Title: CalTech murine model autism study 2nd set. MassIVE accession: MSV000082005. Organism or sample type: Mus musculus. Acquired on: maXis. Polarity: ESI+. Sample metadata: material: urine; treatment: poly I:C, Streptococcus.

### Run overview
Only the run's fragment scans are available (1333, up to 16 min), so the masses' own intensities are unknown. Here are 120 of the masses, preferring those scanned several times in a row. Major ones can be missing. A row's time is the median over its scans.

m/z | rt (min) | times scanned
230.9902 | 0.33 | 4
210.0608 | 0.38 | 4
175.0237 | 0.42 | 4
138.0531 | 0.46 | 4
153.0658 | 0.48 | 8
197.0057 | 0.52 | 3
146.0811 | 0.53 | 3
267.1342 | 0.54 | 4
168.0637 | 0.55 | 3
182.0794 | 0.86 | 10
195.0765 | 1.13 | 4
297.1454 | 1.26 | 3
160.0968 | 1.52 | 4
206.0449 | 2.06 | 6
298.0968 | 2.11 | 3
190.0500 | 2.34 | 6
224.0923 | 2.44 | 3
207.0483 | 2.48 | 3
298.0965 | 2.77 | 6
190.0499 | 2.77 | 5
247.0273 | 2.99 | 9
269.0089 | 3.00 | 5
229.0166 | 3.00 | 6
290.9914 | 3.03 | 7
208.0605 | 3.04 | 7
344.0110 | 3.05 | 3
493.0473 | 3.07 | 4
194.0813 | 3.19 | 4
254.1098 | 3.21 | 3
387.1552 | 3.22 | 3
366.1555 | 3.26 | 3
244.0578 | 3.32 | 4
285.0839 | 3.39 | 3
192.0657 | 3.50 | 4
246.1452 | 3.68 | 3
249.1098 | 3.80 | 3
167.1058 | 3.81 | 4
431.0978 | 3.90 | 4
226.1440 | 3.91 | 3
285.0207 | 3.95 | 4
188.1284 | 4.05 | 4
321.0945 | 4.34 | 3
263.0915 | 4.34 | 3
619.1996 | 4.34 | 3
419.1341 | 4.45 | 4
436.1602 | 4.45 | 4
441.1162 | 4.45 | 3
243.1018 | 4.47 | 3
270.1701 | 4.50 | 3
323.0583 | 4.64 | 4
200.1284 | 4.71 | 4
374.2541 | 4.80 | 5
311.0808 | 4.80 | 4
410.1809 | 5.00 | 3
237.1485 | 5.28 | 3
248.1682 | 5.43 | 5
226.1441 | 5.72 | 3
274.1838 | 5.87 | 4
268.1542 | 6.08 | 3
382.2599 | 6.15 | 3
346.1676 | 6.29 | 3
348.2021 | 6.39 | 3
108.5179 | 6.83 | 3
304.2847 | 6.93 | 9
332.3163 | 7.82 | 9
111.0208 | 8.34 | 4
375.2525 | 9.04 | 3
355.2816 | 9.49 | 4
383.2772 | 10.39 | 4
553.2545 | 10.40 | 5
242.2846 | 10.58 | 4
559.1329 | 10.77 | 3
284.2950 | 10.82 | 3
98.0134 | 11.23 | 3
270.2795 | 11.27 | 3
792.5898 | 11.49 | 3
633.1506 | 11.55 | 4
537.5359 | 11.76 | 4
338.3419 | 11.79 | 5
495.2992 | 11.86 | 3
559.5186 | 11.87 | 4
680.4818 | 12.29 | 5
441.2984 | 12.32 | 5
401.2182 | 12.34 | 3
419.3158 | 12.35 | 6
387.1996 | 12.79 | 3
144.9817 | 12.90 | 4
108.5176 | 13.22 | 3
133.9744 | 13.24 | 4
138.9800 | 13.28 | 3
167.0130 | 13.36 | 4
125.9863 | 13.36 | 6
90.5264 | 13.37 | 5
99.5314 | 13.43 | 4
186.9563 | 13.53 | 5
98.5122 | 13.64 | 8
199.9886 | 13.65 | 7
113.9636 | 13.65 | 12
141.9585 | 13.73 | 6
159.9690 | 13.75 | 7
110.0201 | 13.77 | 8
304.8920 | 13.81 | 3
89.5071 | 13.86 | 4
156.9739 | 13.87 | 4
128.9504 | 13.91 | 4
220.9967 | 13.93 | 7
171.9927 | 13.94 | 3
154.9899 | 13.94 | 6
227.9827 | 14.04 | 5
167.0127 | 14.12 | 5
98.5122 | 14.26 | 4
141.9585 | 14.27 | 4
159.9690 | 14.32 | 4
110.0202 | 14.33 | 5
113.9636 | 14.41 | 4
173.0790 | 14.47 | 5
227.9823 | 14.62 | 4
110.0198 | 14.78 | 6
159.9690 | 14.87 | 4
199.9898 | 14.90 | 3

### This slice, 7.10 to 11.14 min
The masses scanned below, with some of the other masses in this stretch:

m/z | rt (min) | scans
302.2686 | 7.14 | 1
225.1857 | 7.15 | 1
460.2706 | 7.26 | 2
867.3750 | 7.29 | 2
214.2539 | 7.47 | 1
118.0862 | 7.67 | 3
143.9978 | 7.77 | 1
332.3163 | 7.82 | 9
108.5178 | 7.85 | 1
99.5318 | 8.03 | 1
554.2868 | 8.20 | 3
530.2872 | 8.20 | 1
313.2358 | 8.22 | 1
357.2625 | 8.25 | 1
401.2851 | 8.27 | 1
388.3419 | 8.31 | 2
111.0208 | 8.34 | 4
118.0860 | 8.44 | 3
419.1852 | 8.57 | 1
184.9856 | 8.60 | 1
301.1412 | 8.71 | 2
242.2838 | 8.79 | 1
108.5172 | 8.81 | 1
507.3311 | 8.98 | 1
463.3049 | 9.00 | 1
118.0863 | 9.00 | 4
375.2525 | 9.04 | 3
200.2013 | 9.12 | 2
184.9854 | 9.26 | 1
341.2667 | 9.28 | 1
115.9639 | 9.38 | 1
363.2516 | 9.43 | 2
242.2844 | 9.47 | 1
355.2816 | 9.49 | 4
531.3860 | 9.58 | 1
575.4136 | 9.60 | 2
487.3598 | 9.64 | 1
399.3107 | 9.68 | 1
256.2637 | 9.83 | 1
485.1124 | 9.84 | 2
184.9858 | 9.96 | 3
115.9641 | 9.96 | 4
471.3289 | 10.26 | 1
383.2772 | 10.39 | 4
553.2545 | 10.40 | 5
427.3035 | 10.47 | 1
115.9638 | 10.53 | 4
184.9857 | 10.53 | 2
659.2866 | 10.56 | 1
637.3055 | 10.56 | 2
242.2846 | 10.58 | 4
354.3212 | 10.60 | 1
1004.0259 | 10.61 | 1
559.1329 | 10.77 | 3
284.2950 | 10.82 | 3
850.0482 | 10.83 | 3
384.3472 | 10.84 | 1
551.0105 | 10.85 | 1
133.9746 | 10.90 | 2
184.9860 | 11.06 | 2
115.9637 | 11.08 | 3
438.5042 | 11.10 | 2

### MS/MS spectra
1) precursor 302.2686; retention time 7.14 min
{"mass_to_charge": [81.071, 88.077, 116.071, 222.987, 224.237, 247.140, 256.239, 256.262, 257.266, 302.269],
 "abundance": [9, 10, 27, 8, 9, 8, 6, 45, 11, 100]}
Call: Ion formula C17H36NO3+; adduct and structure open.
Annotated peaks:
  302.269 C17H36NO3+ (precursor)
  256.262 C16H34NO+ (CH2O2 lost)
  224.237 C15H30N+ (C2H6O3 lost)
  116.071 C5H10NO2+
  88.077 C4H10NO+
  81.071 C6H9+

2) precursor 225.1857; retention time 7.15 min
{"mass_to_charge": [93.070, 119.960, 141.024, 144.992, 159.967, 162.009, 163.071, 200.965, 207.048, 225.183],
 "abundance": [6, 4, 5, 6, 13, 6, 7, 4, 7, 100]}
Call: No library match. Formula: undetermined.

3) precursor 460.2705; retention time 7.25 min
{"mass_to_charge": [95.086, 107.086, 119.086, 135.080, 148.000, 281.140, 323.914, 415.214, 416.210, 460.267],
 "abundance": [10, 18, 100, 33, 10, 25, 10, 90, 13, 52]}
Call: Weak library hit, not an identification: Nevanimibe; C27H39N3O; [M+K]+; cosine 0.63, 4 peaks. Tentative formulas, best first: C26H38NO6+ 0.45. Losses from the precursor: C2H7N to 415.214.

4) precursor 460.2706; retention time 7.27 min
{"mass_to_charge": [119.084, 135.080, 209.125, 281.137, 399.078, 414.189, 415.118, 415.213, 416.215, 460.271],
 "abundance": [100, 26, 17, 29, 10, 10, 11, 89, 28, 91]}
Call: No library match. Formula: undetermined. Losses from the precursor: C2H7N to 415.213.

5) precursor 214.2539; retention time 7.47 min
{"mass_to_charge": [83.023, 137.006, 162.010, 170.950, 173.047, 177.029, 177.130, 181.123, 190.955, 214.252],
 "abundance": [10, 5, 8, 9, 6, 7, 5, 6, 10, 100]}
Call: Tentative composition C14H32N+. A better scan would help confirm this.

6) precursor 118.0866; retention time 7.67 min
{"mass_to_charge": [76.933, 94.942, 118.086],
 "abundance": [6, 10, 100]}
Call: Tentative composition C5H12NO2+.

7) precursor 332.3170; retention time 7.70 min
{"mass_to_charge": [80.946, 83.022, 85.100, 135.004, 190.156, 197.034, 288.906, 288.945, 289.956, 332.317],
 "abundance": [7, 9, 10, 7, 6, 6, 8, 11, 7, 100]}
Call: Tentative composition C19H42NO3+. A better scan would help confirm this.

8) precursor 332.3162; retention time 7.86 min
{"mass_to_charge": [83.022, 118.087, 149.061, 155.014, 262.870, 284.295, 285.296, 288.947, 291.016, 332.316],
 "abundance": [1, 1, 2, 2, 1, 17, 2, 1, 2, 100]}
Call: Tentative composition C19H42NO3+.
Annotated peaks:
  332.316 C19H42NO3+ (precursor)
  284.295 C18H38NO+ (CH4O2 lost)
  118.087 C5H12NO2+

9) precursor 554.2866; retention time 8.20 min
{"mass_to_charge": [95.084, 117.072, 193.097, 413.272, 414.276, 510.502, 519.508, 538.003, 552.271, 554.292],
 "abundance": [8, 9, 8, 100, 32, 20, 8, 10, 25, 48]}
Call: Tentative composition C26H46NNaO8P+.
Annotated peaks:
  554.292 C26H46NNaO8P+ (precursor)
  413.272 C22H40NO4P+•

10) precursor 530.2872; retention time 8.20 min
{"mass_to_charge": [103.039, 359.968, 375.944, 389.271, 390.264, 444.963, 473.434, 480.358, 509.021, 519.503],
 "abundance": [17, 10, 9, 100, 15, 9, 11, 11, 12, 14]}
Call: Tentative composition C26H45NO8P+.
Annotated peaks:
  390.264 C23H36NO4+
  389.271 C24H37O4+
  103.039 C4H7O3+

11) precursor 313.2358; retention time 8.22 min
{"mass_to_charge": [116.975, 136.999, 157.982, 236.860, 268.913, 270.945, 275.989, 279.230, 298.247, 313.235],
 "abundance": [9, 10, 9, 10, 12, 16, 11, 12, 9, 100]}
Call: Tentative composition C18H33O4+. A better scan would help confirm this.

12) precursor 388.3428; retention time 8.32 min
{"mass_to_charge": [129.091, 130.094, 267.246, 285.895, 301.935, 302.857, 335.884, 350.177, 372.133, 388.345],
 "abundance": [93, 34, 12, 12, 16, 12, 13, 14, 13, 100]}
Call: Tentative composition C22H46NO4+. Much of the strong signal is not assigned to this ion.

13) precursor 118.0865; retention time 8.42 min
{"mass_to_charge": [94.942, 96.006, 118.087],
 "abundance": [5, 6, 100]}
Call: Tentative composition C5H12NO2+. A better scan would help confirm this.

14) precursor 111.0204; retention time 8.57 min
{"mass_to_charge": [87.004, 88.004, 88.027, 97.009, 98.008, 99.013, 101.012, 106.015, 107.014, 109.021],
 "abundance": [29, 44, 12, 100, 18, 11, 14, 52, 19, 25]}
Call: Tentative composition C2H8O3P+. A better scan would help confirm this. Much of the strong signal is not assigned to this ion.

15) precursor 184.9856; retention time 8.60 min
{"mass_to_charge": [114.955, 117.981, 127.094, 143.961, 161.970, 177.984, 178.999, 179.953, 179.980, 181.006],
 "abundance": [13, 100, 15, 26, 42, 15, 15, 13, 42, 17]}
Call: Reads as inorganic or metal-containing ion. A better scan would help confirm this.

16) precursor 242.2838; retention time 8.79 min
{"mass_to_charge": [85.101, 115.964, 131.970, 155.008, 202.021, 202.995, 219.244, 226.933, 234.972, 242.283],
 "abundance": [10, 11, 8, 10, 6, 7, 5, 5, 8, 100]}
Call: Tentative composition C16H36N+.

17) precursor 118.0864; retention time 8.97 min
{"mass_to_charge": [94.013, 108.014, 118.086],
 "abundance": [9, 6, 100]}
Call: Tentative composition C5H12NO2+. A better scan would help confirm this.

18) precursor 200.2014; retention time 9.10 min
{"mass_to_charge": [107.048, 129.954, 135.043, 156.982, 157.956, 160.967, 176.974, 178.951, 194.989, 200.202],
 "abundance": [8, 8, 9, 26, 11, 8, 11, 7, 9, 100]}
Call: Tentative composition C12H26NO+. A better scan would help confirm this.

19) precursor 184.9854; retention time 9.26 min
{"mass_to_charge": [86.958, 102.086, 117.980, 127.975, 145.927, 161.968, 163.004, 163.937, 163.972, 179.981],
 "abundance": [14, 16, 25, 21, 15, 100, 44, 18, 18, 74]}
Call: Reads as inorganic or metal-containing ion. A better scan would help confirm this.

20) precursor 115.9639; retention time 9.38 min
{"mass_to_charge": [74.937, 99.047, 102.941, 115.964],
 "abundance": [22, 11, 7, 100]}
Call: Reads as inorganic or metal-containing ion. A better scan would help confirm this.

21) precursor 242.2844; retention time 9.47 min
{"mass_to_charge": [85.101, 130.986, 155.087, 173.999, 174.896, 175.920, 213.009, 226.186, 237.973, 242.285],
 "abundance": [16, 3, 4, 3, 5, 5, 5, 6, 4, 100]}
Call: Ion formula C16H36N+; adduct and structure open.

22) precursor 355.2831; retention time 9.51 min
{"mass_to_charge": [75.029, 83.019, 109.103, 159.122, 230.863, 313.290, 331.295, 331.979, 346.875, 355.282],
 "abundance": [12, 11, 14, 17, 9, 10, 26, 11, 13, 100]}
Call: Tentative composition C21H39O4+. A better scan would help confirm this.

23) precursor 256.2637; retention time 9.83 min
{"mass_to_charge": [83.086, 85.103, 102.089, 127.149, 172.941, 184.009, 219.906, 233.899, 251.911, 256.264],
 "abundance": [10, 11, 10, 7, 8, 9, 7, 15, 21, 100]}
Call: Likely formula C16H33NO ([M+H]+, ion C16H34NO+).

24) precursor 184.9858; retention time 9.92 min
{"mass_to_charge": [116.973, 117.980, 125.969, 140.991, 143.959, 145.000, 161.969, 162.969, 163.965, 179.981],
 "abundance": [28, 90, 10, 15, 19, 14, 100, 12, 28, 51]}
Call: Reads as inorganic or metal-containing ion.

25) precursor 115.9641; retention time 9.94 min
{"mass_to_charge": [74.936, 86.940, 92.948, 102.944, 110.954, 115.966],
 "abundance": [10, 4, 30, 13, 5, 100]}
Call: Reads as inorganic or metal-containing ion.

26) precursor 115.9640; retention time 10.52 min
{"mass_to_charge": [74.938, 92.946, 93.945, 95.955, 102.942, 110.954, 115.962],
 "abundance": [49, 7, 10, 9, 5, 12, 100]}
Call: Reads as inorganic or metal-containing ion.

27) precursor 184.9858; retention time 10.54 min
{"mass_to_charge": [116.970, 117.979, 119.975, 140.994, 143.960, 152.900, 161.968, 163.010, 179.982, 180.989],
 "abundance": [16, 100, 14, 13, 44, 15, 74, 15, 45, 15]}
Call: Reads as inorganic or metal-containing ion.

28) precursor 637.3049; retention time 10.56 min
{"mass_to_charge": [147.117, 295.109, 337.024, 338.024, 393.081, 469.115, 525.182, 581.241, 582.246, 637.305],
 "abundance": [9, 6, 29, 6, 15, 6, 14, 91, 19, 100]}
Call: Tentative composition C33H51O8P2+.
Chance of each structure for C33H50O8P2 [M+H]+:
  CC(C)(C)c1ccc(OP2(=O)OCC3(CO2)COP(=O)(Oc2ccc(C(C)(C)C)cc2C(C)(C)C)OC3)c(C(C)(C)C)c1: 0.27
  not listed: 0.73
Annotated peaks:
  637.305 C33H51O8P2+ (precursor)
  581.241 C29H43O8P2+ (C4H8 lost)
  525.182 C25H35O8P2+
  469.115 C21H27O8P2+
  337.024 C11H15O8P2+
  147.117 C11H15+

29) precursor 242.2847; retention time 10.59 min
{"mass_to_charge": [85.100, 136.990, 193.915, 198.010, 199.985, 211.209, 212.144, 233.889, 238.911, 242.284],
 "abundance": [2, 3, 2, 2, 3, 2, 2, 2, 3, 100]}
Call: Tentative composition C16H36N+.

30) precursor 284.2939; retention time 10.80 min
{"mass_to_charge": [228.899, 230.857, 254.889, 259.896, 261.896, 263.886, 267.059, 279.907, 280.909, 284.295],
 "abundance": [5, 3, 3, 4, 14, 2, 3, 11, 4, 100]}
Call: Tentative composition C18H38NO+.

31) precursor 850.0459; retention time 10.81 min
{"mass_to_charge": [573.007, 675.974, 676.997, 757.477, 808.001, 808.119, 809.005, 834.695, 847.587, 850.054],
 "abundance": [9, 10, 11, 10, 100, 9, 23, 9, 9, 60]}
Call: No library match. Formula: undetermined. Losses from the precursor: C3H6 to 808.001.

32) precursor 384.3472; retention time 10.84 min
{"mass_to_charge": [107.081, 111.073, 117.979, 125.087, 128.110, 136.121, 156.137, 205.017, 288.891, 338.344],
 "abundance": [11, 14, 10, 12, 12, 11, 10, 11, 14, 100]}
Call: Ion formula C23H46NO3+; adduct and structure open.
Annotated peaks:
  338.344 C22H44NO+ (CH2O2 lost)

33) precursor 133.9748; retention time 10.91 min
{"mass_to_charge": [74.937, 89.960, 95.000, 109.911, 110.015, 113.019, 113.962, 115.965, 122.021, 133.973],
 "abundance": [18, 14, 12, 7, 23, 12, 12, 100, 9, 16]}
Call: Reads as inorganic or metal-containing ion.

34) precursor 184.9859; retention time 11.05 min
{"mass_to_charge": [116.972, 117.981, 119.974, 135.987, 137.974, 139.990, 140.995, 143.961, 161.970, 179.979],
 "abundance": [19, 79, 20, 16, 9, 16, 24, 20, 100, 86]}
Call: Reads as inorganic or metal-containing ion.

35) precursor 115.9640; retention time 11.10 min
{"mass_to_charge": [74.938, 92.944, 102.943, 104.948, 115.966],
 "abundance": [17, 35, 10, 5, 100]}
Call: Reads as inorganic or metal-containing ion. A better scan would help confirm this.

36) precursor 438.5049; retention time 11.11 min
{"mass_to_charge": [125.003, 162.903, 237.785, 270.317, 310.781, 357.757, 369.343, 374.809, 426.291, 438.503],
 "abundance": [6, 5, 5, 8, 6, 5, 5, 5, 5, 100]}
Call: Tentative composition C30H64N+.

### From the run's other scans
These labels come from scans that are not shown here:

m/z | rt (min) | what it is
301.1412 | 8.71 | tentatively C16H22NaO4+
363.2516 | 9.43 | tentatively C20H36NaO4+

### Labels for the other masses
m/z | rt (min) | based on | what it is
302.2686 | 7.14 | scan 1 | C17H36NO3+
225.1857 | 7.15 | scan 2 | unassigned
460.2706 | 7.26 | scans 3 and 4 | unassigned
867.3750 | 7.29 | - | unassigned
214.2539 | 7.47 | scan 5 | tentatively C14H32N+
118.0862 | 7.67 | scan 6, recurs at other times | tentatively C5H12NO2+ (perhaps background, or a peak's tail)
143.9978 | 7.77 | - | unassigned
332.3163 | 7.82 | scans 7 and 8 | tentatively C19H42NO3+
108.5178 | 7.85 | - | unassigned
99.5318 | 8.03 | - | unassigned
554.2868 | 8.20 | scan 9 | tentatively C26H46NNaO8P+
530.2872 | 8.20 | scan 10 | tentatively C26H45NO8P+
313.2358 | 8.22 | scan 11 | tentatively C18H33O4+
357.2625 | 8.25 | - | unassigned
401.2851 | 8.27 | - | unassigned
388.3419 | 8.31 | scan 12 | tentatively C22H46NO4+ (the spectrum may be mixed)
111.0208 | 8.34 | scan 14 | tentatively C2H8O3P+ (the spectrum may be mixed)
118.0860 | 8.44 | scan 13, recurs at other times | tentatively C5H12NO2+ (perhaps background, or a peak's tail)
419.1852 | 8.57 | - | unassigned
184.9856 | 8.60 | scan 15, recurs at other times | probably an inorganic or metal-containing ion (perhaps background, or a peak's tail)
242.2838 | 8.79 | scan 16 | tentatively C16H36N+
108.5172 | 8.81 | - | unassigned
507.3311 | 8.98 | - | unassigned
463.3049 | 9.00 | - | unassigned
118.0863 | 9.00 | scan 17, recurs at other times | tentatively C5H12NO2+ (perhaps background, or a peak's tail)
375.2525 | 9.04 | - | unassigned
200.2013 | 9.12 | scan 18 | tentatively C12H26NO+
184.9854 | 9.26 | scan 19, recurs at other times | probably an inorganic or metal-containing ion (perhaps background, or a peak's tail)
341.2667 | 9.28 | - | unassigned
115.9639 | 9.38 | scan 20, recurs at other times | probably an inorganic or metal-containing ion (perhaps background, or a peak's tail)
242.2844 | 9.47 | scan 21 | probably C16H36N+
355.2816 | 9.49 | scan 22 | tentatively C21H39O4+
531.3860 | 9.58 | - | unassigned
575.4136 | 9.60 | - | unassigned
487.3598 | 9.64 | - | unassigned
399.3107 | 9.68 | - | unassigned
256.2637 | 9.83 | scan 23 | probably C16H33NO [M+H]+
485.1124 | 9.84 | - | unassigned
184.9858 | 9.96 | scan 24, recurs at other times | probably an inorganic or metal-containing ion (perhaps background, or a peak's tail)
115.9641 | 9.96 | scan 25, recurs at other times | probably an inorganic or metal-containing ion (perhaps background, or a peak's tail)
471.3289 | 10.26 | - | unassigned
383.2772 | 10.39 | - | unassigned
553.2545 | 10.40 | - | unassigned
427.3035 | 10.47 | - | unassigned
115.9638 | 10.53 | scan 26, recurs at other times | probably an inorganic or metal-containing ion (perhaps background, or a peak's tail)
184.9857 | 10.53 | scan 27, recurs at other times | probably an inorganic or metal-containing ion (perhaps background, or a peak's tail)
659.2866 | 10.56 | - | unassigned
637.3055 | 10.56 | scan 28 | tentatively C33H51O8P2+
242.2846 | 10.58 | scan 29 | tentatively C16H36N+
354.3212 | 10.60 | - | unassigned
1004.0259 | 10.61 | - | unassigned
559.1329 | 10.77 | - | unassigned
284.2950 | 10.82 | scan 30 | tentatively C18H38NO+
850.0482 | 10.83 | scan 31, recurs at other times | unassigned (perhaps background, or a peak's tail)
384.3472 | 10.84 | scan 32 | C23H46NO3+
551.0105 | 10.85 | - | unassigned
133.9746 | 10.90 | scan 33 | probably an inorganic or metal-containing ion
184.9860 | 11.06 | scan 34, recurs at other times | probably an inorganic or metal-containing ion (perhaps background, or a peak's tail)
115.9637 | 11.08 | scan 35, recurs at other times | probably an inorganic or metal-containing ion (perhaps background, or a peak's tail)
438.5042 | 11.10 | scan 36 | tentatively C30H64N+